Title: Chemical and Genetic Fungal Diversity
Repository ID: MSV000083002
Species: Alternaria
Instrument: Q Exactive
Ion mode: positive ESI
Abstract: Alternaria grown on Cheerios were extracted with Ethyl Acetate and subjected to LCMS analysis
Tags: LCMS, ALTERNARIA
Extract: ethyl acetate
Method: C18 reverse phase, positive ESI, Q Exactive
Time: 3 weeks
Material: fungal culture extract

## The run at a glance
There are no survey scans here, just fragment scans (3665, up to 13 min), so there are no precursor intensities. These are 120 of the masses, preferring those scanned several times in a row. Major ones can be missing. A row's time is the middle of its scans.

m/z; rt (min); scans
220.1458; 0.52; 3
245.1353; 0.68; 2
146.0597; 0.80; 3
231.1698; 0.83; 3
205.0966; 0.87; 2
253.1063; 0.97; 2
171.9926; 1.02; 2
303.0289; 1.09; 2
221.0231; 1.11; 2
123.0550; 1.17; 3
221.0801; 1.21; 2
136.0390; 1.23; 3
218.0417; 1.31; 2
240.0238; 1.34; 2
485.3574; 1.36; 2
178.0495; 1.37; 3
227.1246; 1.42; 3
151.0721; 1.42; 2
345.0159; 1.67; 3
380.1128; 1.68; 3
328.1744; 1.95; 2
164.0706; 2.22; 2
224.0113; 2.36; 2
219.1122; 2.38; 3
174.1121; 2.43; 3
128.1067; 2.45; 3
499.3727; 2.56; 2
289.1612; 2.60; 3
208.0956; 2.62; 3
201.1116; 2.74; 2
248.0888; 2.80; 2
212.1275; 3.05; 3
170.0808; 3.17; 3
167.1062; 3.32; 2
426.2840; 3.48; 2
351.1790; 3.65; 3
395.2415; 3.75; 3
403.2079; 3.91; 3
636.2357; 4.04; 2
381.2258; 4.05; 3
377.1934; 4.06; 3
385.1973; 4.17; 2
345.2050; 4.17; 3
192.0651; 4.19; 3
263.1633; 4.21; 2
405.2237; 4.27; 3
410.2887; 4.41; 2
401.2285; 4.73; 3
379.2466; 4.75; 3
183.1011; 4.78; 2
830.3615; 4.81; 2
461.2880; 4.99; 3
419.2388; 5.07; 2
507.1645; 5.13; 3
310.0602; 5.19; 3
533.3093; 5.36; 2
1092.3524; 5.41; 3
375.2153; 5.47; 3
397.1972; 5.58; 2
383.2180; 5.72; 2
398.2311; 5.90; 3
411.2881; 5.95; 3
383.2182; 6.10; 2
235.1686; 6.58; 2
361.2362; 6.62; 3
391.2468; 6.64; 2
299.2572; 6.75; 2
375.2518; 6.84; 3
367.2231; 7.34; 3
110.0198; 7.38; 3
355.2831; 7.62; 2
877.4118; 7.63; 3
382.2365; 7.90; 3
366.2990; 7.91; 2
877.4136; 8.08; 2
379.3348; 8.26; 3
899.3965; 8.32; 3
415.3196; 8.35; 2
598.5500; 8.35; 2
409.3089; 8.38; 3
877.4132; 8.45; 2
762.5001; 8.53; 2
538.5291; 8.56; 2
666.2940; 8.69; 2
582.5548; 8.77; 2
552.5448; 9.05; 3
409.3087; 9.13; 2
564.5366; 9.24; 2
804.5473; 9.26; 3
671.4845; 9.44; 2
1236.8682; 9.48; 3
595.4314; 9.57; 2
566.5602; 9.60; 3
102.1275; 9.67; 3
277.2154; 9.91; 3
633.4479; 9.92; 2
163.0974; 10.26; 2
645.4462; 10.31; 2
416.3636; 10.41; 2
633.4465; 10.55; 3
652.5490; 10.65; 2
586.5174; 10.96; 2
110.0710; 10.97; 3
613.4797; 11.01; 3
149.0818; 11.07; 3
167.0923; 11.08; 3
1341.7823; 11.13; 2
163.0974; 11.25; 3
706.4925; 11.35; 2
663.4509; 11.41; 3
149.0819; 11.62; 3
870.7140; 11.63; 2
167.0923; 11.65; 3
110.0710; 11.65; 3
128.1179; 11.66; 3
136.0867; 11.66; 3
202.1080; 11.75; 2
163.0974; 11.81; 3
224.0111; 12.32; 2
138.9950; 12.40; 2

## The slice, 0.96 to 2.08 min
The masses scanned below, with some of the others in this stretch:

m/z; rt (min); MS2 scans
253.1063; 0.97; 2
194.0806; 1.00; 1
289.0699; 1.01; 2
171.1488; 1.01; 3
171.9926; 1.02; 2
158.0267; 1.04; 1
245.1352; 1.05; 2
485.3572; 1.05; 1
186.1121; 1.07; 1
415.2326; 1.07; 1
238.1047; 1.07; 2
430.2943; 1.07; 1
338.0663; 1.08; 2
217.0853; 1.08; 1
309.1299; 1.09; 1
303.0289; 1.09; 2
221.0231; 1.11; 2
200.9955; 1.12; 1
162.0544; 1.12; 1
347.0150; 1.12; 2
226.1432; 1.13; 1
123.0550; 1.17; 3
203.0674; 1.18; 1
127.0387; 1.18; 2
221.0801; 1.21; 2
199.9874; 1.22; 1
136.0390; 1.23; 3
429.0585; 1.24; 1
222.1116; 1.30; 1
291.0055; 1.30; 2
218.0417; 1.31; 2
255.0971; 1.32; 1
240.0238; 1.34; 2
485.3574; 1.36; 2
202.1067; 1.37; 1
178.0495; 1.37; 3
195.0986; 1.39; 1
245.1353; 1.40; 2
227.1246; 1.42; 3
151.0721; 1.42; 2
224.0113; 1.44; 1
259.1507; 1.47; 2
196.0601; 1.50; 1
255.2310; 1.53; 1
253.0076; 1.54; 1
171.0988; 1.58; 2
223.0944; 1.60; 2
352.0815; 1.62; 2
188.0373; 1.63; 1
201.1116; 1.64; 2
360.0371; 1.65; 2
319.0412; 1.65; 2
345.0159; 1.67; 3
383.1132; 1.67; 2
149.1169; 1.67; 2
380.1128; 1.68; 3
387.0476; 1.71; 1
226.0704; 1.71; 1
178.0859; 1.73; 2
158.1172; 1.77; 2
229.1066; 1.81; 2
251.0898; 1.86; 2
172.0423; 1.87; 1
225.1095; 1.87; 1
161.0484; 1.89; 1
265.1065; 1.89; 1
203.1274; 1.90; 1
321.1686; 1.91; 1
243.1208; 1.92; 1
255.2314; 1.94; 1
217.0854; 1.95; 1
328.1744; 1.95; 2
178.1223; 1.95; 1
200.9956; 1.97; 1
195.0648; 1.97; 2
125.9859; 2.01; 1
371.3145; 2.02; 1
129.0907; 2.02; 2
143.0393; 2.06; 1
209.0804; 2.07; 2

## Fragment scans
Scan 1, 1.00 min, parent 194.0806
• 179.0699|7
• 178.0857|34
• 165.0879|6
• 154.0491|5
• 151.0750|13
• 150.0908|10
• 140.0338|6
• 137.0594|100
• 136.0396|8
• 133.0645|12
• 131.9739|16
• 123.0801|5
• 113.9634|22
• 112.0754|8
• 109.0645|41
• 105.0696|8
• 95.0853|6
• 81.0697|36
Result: Composition C10H12NO3+; not identified further.
Peak formulas, by exact mass: 81.0697: C6H9+ loss of C4H3NO3; 95.0853: C7H11+ loss of C3HNO3; 105.0696: C8H9+ loss of C2H3NO3; 109.0645: C7H9O+ loss of C3H3NO2; 112.0754: C6H10NO+ loss of C4H2O2; 123.0801: C8H11O+ loss of C2HNO2; 133.0645: C9H9O+ loss of CH3NO2; 136.0396: C7H6NO2+ loss of C3H6O; 137.0594: C8H9O2+ loss of C2H3NO; 140.0338: C6H6NO3+ loss of C4H6; 150.0908: C9H12NO+ loss of CO2; 151.0750: C9H11O2+ loss of HNCO; 154.0491: C7H8NO3+ loss of C3H4

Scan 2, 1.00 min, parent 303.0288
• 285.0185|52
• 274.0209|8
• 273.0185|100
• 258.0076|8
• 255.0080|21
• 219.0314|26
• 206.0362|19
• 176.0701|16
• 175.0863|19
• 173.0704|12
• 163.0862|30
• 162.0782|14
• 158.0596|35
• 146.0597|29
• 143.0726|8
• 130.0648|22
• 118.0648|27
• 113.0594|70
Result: Likely formula C12H12Cl2N2O3 ([M+H]+, ion C12H13Cl2N2O3+).
Peak formulas, by exact mass: 113.0594: C6H9O2+ loss of C6H4Cl2N2O; 118.0648: C8H8N+ loss of C4H5Cl2NO3; 130.0648: C9H8N+ loss of C3H5Cl2NO3; 146.0597: C9H8NO+ loss of C3H5Cl2NO2; 158.0596: C10H8NO+ loss of C2H5Cl2NO2; 162.0782: C9H10N2O+•; 163.0862: C9H11N2O+ loss of C3H2Cl2O2; 173.0704: C10H9N2O+ loss of C2H4Cl2O2; 175.0863: C10H11N2O+ loss of C2H2Cl2O2; 176.0701: C10H10NO2+ loss of C2H3Cl2NO; 206.0362: C11H9ClNO+ loss of CH4ClNO2; 219.0314: C11H8ClN2O+; 255.0080: C11H9Cl2N2O+ loss of CH4O2; 258.0076: C11H10Cl2NO2+ loss of CH3NO; 273.0185: C11H11Cl2N2O2+ loss of CH2O; 285.0185: C12H11Cl2N2O2+ loss of H2O

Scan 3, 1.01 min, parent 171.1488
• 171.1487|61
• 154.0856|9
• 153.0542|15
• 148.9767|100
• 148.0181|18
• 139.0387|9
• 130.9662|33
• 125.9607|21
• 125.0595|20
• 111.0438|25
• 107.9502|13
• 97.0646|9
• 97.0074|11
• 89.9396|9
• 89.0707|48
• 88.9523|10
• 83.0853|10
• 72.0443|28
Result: Best ion formula, uncertain: C9H19N2O+. Some main peaks are unassigned, so the spectrum may be mixed.

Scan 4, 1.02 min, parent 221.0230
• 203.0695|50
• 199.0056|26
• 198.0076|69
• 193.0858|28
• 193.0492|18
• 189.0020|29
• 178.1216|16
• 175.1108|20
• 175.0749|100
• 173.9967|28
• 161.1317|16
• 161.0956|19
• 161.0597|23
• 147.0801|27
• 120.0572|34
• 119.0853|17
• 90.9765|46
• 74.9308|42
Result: Probably not a sample metabolite as such: calcium adduct ion, CaC5H12N3O2Cl+.

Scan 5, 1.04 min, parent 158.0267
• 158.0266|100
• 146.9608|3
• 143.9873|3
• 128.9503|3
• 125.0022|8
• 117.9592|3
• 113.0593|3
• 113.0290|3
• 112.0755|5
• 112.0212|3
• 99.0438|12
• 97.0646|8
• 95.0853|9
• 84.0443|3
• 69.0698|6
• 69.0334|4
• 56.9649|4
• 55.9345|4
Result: Best ion formula, uncertain: C6H8NO2S+. The call may need more than this one scan.

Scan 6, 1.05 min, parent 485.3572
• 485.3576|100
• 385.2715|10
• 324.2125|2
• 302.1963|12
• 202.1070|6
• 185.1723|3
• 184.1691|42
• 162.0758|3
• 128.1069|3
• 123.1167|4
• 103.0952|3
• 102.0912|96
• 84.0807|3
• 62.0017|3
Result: Likely formula C26H48N2O6 ([M+H]+, ion C26H49N2O6+). Likely class: Piperidines.
Peak formulas, by exact mass: 102.0912: C5H12NO+; 184.1691: C11H22NO+; 202.1070: C9H16NO4+; 302.1963: C15H28NO5+ loss of C11H21NO; 385.2715: C25H37O3+; 485.3576: C26H49N2O6+ (precursor)
Ranked candidates for C26H48N2O6 [M+H]+: CC1(C)CC(OC(=O)CCC(=O)OC2CC(C)(C)N(CCO)C(C)(C)C2)CC(C)(C)N1CCO, p=0.49; CCON1C(C)(C)CC(OC(=O)CCC(=O)OC2CC(C)(C)N(OCC)C(C)(C)C2)CC1(C)C, p=0.05; other, p=0.46

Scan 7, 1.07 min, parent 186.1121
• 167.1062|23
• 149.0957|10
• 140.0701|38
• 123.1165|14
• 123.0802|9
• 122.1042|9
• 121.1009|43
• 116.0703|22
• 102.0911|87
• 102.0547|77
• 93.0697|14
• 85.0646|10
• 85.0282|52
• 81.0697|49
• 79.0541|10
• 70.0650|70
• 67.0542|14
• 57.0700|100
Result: Likely formula C9H15NO3 ([M+H]+, ion C9H16NO3+).
Peak formulas, by exact mass: 57.0700: C4H9+ loss of C5H7NO3; 67.0542: C5H7+ loss of C4H9NO3; 70.0650: C4H8N+ loss of C5H8O3; 79.0541: C6H7+ loss of C3H9NO3; 81.0697: C6H9+ loss of C3H7NO3; 85.0282: C4H5O2+ loss of C5H11NO; 85.0646: C5H9O+ loss of C4H7NO2; 93.0697: C7H9+ loss of C2H7NO3; 102.0547: C4H8NO2+ loss of C5H8O; 102.0911: C5H12NO+ loss of C4H4O2; 116.0703: C5H10NO2+ loss of C4H6O; 123.0802: C8H11O+ loss of CH5NO2; 140.0701: C7H10NO2+ loss of C2H6O

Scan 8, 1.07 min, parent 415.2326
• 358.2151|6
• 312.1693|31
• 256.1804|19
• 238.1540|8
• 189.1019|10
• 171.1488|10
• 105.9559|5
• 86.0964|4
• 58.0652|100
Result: Formula C22H30N4O4, ion [M+H]+. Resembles Tentoxin (CC(C)CC1NC(=O)C(C)N(C)C(=O)CNC(=O)C(=Cc2ccccc2)N(C)C1=O) but not peak for peak; possibly an isomer. Class: Carboxylic acids and derivatives.
Peak formulas, by exact mass: 58.0652: C3H8N+; 86.0964: C5H12N+; 171.1488: C9H19N2O+; 189.1019: C11H13N2O+; 238.1540: C12H20N3O2+ loss of C10H11NO2; 256.1804: C16H22N3+ loss of C6H9NO4; 312.1693: C18H22N3O2+ loss of C4H9NO2

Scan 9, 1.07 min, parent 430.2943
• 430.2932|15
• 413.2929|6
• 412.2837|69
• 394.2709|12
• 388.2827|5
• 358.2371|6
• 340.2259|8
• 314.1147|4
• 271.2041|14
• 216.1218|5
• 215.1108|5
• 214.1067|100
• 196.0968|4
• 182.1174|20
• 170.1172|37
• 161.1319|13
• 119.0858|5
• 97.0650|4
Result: Level 3: C26H39NO4 | [M+H]+ | CCC(C)c1c(O)c(C(=O)C2C3C(C)CC(C)CC3C=CC2C2(C)OC2C)c(O)n1C or isomer.
Peak formulas, by exact mass: 97.0650: C6H9O+; 119.0858: C9H11+; 161.1319: C12H17+; 170.1172: C9H16NO2+; 182.1174: C10H16NO2+; 196.0968: C10H14NO3+; 214.1067: C10H16NO4+; 340.2259: C22H30NO2+ loss of C4H10O2; 358.2371: C22H32NO3+ loss of C4H8O; 388.2827: C24H38NO3+ loss of C2H2O; 412.2837: C26H38NO3+ loss of H2O; 430.2932: C26H40NO4+ (precursor)

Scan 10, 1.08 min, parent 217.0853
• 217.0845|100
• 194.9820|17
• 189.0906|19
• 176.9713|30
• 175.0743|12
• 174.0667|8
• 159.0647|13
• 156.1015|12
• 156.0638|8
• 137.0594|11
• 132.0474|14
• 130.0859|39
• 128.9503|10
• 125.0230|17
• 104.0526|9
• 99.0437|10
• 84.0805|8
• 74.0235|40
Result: Mass differences fit CO to 189.0906, C2H2O to 175.0743. Low-mass fragments fit 156.1015 C8H14NO2+, 137.0594 C8H9O2+, 125.0230 C6H5O3+, 99.0437 C5H7O2+, 84.0805 C5H10N+. Commonly read as 84.0805 (lysine or pipecolate immonium), though other structures fit. No confident formula. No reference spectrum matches.

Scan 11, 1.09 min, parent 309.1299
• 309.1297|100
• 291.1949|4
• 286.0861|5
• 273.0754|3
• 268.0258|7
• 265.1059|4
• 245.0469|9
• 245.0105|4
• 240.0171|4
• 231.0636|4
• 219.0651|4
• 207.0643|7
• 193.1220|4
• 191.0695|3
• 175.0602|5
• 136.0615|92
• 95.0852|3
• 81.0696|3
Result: Best ion formula, uncertain: C14H22NaO6+. This scan alone may not settle the call.

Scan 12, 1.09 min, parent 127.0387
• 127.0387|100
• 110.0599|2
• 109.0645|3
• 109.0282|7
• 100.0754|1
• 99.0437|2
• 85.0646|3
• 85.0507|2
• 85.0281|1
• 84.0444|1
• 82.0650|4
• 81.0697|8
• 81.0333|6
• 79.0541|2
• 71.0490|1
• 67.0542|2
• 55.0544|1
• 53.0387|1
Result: Composition C6H7O3+; not identified further.

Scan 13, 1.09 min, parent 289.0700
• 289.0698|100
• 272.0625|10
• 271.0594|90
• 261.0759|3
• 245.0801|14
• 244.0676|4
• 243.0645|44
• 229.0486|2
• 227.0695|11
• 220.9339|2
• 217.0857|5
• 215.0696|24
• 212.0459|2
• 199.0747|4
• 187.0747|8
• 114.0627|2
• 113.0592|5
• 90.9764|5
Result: Likely formula C15H12O6 ([M+H]+, ion C15H13O6+).
Peak formulas, by exact mass: 187.0747: C12H11O2+ loss of C3H2O4; 199.0747: C13H11O2+ loss of C2H2O4; 215.0696: C13H11O3+ loss of C2H2O3; 217.0857: C13H13O3+ loss of C2O3; 227.0695: C14H11O3+ loss of CH2O3; 243.0645: C14H11O4+ loss of CH2O2; 245.0801: C14H13O4+ loss of CO2; 271.0594: C15H11O5+ loss of H2O; 289.0698: C15H13O6+ (precursor)
Ranked candidates for C15H12O6 [M+H]+: Dehydroaltenusin, COc1cc(O)c2c(c1)C1=CC(=O)C(O)=CC1(C)OC2=O, p=0.30; COc1cc(O)c2c(c1)C1(C=C(O)C(=O)C=C1C)OC2=O, p=0.12; Alterlactone, COc1cc(O)c2c(c1)-c1cc(O)c(O)cc1COC2=O, p=0.07; COc1cc(O)c2c(c1)C(=O)C1=C(C(=O)OC(C)C1)C2=O, p=0.03; other, p=0.48

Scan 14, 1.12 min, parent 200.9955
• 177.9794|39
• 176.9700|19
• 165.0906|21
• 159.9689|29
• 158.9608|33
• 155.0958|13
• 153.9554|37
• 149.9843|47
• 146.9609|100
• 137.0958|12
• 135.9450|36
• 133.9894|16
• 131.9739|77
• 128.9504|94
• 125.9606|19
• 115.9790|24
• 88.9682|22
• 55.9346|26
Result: Reads as inorganic or metal-containing ion.

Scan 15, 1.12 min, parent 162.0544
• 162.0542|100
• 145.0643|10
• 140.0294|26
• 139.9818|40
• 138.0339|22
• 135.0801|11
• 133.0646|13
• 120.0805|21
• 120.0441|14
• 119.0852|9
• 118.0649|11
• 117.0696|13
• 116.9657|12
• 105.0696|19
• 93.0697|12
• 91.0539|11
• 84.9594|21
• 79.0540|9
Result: Best ion formula, uncertain: C9H8NO2+. Some main peaks are unassigned, so the spectrum may be mixed.

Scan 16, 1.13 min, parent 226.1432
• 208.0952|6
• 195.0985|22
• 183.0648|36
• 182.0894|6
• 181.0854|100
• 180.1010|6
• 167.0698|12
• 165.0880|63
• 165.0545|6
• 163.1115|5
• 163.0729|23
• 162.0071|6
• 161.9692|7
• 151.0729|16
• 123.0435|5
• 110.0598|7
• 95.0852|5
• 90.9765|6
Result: Best ion formula, uncertain: C12H20NO3+. Some main peaks are unassigned, so the spectrum may be mixed.

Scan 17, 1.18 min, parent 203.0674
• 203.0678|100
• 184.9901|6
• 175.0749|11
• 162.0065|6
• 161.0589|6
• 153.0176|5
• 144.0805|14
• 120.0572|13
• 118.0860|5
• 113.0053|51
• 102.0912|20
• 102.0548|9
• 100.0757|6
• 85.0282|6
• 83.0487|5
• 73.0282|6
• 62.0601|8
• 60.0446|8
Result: Best ion formula, uncertain: C10H12NaO3+. This scan alone may not settle the call.

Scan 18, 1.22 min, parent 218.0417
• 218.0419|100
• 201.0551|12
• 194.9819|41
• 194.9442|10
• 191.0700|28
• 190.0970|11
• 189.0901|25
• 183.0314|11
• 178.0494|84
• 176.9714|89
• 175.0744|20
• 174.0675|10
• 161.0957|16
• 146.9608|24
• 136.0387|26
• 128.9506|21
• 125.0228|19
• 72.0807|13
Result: Likely formula C9H9NO4 ([M+Na]+, ion C9H9NNaO4+).

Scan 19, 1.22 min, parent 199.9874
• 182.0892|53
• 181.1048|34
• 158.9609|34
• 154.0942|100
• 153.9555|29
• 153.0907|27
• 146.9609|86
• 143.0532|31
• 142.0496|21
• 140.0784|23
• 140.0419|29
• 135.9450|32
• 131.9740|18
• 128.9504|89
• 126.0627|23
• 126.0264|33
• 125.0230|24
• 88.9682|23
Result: Probably not a sample metabolite as such: iron adduct ion, FeC5H8N2O3+. This scan alone may not settle the call.

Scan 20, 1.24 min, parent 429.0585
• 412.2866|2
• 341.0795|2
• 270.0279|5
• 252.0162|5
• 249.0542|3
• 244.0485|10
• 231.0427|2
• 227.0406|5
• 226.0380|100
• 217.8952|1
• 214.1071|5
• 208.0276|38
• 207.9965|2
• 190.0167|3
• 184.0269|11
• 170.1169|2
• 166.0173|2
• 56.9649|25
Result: Tentative formulas, best first: C19H14ClN4O6+ 0.13. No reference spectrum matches.

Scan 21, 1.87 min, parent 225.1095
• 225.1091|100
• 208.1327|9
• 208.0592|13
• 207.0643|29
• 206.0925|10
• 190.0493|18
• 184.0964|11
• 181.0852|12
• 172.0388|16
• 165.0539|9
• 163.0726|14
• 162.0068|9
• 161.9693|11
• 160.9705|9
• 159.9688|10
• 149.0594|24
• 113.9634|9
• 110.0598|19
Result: Best ion formula, uncertain: C10H18NaO4+. This scan alone may not settle the call.

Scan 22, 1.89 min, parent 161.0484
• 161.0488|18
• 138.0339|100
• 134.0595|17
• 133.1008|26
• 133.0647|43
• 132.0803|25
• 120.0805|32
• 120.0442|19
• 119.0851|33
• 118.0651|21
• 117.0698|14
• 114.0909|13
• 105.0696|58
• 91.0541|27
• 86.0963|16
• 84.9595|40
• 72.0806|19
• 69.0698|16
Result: Low-mass fragments fit 91.0541 C7H7+, 72.0806 C4H10N+, 69.0698 C5H9+. Commonly read as 91.0541 (benzyl or tropylium), though other structures fit. No confident formula. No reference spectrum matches.

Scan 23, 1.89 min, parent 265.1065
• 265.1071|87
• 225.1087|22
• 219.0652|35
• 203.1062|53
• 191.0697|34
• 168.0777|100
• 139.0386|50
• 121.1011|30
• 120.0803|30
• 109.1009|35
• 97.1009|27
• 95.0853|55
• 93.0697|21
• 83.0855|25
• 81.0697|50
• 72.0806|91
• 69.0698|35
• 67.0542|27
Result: Mass differences fit C2H6O to 219.0652. Low-mass fragments fit 139.0386 C7H7O3+, 120.0803 C8H10N+, 109.1009 C8H13+, 97.1009 C7H13+, 95.0853 C7H11+, 93.0697 C7H9+, 83.0855 C6H11+, 81.0697 C6H9+, 72.0806 C4H10N+, 69.0698 C5H9+, 67.0542 C5H7+. Commonly read as 120.0803 (phenylalanine immonium), though other structures fit. No confident formula. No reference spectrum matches.

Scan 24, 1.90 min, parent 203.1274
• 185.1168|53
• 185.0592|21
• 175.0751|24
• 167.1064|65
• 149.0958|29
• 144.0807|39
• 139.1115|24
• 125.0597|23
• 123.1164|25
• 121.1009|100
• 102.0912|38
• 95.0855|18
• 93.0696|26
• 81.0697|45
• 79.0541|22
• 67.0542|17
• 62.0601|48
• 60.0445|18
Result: Likely formula C10H18O4 ([M+H]+, ion C10H19O4+).
Peak formulas, by exact mass: 67.0542: C5H7+ loss of C5H12O4; 79.0541: C6H7+; 81.0697: C6H9+ loss of C4H10O4; 93.0696: C7H9+; 95.0855: C7H11+ loss of C3H8O4; 123.1164: C9H15+ loss of CH4O4; 125.0597: C7H9O2+; 139.1115: C9H15O+ loss of CH2O2 + H2O; 149.0958: C10H13O+ loss of 3 H2O; 167.1064: C10H15O2+ loss of 2 H2O; 185.1168: C10H17O3+ loss of H2O

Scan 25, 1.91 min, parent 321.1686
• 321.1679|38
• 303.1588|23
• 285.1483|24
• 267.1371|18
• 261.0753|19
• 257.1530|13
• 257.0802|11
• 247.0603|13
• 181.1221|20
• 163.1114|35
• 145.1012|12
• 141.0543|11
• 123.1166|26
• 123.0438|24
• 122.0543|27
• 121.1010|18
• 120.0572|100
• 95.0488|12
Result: Likely formula C18H24O5 ([M+H]+, ion C18H25O5+).
Peak formulas, by exact mass: 95.0488: C6H7O+; 120.0572: C8H8O+•; 123.0438: C7H7O2+ loss of C11H18O3; 123.1166: C9H15+ loss of C9H10O5; 141.0543: C7H9O3+ loss of C11H16O2; 145.1012: C11H13+ loss of C7H12O5; 163.1114: C11H15O+ loss of C7H10O4; 181.1221: C11H17O2+ loss of C7H8O3; 257.1530: C17H21O2+ loss of CH2O2 + H2O; 267.1371: C18H19O2+ loss of 3 H2O; 285.1483: C18H21O3+ loss of 2 H2O; 303.1588: C18H23O4+ loss of H2O; 321.1679: C18H25O5+ (precursor)

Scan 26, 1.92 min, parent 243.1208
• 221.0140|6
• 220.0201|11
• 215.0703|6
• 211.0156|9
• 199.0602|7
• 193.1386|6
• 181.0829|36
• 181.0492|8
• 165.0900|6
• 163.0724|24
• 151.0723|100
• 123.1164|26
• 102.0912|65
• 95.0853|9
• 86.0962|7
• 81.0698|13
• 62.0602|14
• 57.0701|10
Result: Low-mass fragments fit 123.1164 C9H15+, 102.0912 C5H12NO+, 95.0853 C7H11+, 86.0962 C5H12N+, 81.0698 C6H9+, 62.0602 C2H8NO+, 57.0701 C4H9+. No confident formula. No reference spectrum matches.

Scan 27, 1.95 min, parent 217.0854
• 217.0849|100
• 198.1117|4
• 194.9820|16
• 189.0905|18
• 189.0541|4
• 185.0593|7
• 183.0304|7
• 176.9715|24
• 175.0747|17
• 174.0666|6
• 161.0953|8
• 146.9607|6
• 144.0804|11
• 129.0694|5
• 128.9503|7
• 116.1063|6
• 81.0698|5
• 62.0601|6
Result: Mass differences fit CO to 189.0905, C2H4 to 189.0541, CH4O to 185.0593, C2H2O to 175.0747. Low-mass fragments fit 161.0953 C11H13O+, 144.0804 C10H10N+, 129.0694 C10H9+, 81.0698 C6H9+, 62.0601 C2H8NO+. No confident formula. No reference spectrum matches.

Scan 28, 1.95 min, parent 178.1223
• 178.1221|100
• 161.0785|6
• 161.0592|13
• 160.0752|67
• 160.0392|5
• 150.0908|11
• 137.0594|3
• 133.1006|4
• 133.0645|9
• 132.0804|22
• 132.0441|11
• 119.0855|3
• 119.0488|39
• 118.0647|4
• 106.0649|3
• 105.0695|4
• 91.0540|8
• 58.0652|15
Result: Best ion formula, uncertain: C11H16NO+.
Peak formulas, by exact mass: 58.0652: C3H8N+ loss of C8H8O; 91.0540: C7H7+ loss of C4H9NO; 105.0695: C8H9+ loss of C3H7NO; 106.0649: C7H8N+ loss of C4H8O; 118.0647: C8H8N+ loss of C3H8O; 119.0488: C8H7O+ loss of C3H9N; 119.0855: C9H11+ loss of C2H5NO; 132.0804: C9H10N+ loss of C2H6O; 133.0645: C9H9O+ loss of C2H7N; 133.1006: C10H13+ loss of CH3NO; 150.0908: C9H12NO+ loss of C2H4; 178.1221: C11H16NO+ (precursor)
Ranked candidates for C11H16NO [M]+: (2-formylphenyl)methyl-trimethylazanium, C[N+](C)(C)Cc1ccccc1C=O, p=0.23; trimethyl(phenacyl)azanium, C[N+](C)(C)CC(=O)c1ccccc1, p=0.07; other, p=0.70

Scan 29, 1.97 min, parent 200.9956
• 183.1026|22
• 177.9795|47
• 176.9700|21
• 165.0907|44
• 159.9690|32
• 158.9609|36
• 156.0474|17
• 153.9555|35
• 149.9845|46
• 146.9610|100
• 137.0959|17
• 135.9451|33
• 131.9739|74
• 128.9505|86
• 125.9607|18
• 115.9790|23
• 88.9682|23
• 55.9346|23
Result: Reads as inorganic or metal-containing ion.

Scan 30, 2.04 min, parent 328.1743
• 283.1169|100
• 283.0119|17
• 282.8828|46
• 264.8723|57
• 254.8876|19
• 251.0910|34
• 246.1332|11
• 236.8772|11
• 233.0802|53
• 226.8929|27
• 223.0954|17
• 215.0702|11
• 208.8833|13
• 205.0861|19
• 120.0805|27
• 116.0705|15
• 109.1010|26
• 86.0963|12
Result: Best ion formula, uncertain: C16H26NO6+.
Peak formulas, by exact mass: 109.1010: C8H13+; 215.0702: C13H11O3+; 223.0954: C12H15O4+ loss of C4H11NO2; 233.0802: C13H13O4+; 246.1332: C11H20NO5+ loss of C5H6O; 251.0910: C13H15O5+; 283.1169: C14H19O6+ loss of C2H7N

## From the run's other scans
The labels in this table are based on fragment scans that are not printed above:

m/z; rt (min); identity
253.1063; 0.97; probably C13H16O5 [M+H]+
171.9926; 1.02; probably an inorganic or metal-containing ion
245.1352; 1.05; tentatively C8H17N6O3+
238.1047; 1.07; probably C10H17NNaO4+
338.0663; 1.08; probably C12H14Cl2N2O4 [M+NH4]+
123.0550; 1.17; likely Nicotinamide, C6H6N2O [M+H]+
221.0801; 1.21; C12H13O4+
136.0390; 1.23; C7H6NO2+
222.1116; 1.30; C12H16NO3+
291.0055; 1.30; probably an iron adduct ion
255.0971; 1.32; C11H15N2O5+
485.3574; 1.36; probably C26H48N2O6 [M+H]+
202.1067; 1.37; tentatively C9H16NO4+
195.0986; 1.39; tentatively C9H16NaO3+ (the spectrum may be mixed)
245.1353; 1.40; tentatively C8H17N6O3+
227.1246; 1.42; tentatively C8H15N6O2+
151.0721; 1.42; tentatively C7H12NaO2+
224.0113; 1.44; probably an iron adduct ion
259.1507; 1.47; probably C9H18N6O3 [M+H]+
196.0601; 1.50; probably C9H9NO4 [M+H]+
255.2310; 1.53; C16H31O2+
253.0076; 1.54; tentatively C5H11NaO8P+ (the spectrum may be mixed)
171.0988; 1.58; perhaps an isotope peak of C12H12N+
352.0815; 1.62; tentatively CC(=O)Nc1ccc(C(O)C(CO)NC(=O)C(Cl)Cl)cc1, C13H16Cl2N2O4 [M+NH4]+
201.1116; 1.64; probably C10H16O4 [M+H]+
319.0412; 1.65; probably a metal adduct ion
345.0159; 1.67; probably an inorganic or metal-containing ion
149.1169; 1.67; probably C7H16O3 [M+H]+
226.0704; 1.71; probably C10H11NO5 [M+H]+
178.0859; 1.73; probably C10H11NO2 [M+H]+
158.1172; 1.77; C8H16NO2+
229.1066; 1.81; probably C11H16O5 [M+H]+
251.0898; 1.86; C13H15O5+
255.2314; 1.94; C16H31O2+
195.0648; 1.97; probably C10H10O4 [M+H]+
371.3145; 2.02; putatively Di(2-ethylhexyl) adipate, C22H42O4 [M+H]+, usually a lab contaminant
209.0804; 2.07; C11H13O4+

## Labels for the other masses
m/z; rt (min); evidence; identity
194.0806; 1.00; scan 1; C10H12NO3+
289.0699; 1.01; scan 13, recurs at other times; probably C15H12O6 [M+H]+ (perhaps background, or a peak's tail)
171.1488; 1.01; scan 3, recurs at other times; tentatively C9H19N2O+ (the spectrum may be mixed) (perhaps background, or a peak's tail)
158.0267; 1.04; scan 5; tentatively C6H8NO2S+
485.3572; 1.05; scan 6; probably C26H48N2O6 [M+H]+
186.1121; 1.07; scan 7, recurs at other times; probably C9H15NO3 [M+H]+ (perhaps background, or a peak's tail)
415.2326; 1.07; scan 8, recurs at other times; tentatively Tentoxin or an isomer, C22H30N4O4 [M+H]+ (perhaps background, or a peak's tail)
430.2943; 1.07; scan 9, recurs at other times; tentatively CCC(C)c1c(O)c(C(=O)C2C3C(C)CC(C)CC3C=CC2C2(C)OC2C)c(O)n1C or an isomer, C26H39NO4 [M+H]+ (perhaps background, or a peak's tail)
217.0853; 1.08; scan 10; unknown
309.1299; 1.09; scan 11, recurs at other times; tentatively C14H22NaO6+ (perhaps background, or a peak's tail)
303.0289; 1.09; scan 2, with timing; probably [M+H-H2O]+ of the molecule that gives 338.0663 (C12H14Cl2N2O4)
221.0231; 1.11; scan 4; probably a calcium adduct ion
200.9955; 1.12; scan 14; probably an inorganic or metal-containing ion
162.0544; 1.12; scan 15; tentatively C9H8NO2+ (the spectrum may be mixed)
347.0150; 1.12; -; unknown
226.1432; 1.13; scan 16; tentatively C12H20NO3+ (the spectrum may be mixed)
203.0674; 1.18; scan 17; tentatively C10H12NaO3+
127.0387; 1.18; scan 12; probably C6H7O3+
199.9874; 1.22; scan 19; probably an iron adduct ion
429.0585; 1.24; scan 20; unknown
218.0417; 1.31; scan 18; probably C9H9NO4 [M+Na]+
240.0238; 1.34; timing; probably [M+2Na-H]+ of the molecule that gives 218.0417 (C9H9NO4)
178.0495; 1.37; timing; probably [M+H-H2O]+ of the molecule that gives 218.0417 (C9H9NO4)
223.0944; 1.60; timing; probably [M+Na]+ of the molecule that gives 201.1116 (C10H16O4)
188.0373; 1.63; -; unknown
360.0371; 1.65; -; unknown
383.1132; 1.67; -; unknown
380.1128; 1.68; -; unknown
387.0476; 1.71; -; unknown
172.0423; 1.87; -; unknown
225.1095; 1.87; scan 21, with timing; probably [M+Na]+ of the molecule that gives 203.1274 (C10H18O4)
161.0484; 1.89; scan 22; unknown
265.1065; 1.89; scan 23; unknown
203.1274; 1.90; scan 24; probably C10H18O4 [M+H]+
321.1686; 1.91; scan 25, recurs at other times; probably C18H24O5 [M+H]+ (perhaps background, or a peak's tail)
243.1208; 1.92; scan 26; unknown
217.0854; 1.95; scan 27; unknown
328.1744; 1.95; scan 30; tentatively C16H26NO6+
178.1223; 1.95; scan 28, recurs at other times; tentatively C11H16NO+ (perhaps background, or a peak's tail)
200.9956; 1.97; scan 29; probably an inorganic or metal-containing ion
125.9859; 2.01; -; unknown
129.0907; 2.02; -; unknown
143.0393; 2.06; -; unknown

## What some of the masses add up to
- At 1.08 min, 2 masses probably come from one molecule, C12H14Cl2N2O4: 338.0663 [M+NH4]+ and 303.0289 [M+H-H2O]+.
- At 1.31 min, 3 masses probably come from one molecule, C9H9NO4: 218.0417 [M+Na]+, 178.0495 [M+H-H2O]+ and 240.0238 [M+2Na-H]+.
- At 1.64 min, 2 masses probably come from one molecule, C10H16O4: 201.1116 [M+H]+ and 223.0944 [M+Na]+.
- At 1.90 min, 2 masses probably come from one molecule, C10H18O4: 203.1274 [M+H]+ and 225.1095 [M+Na]+.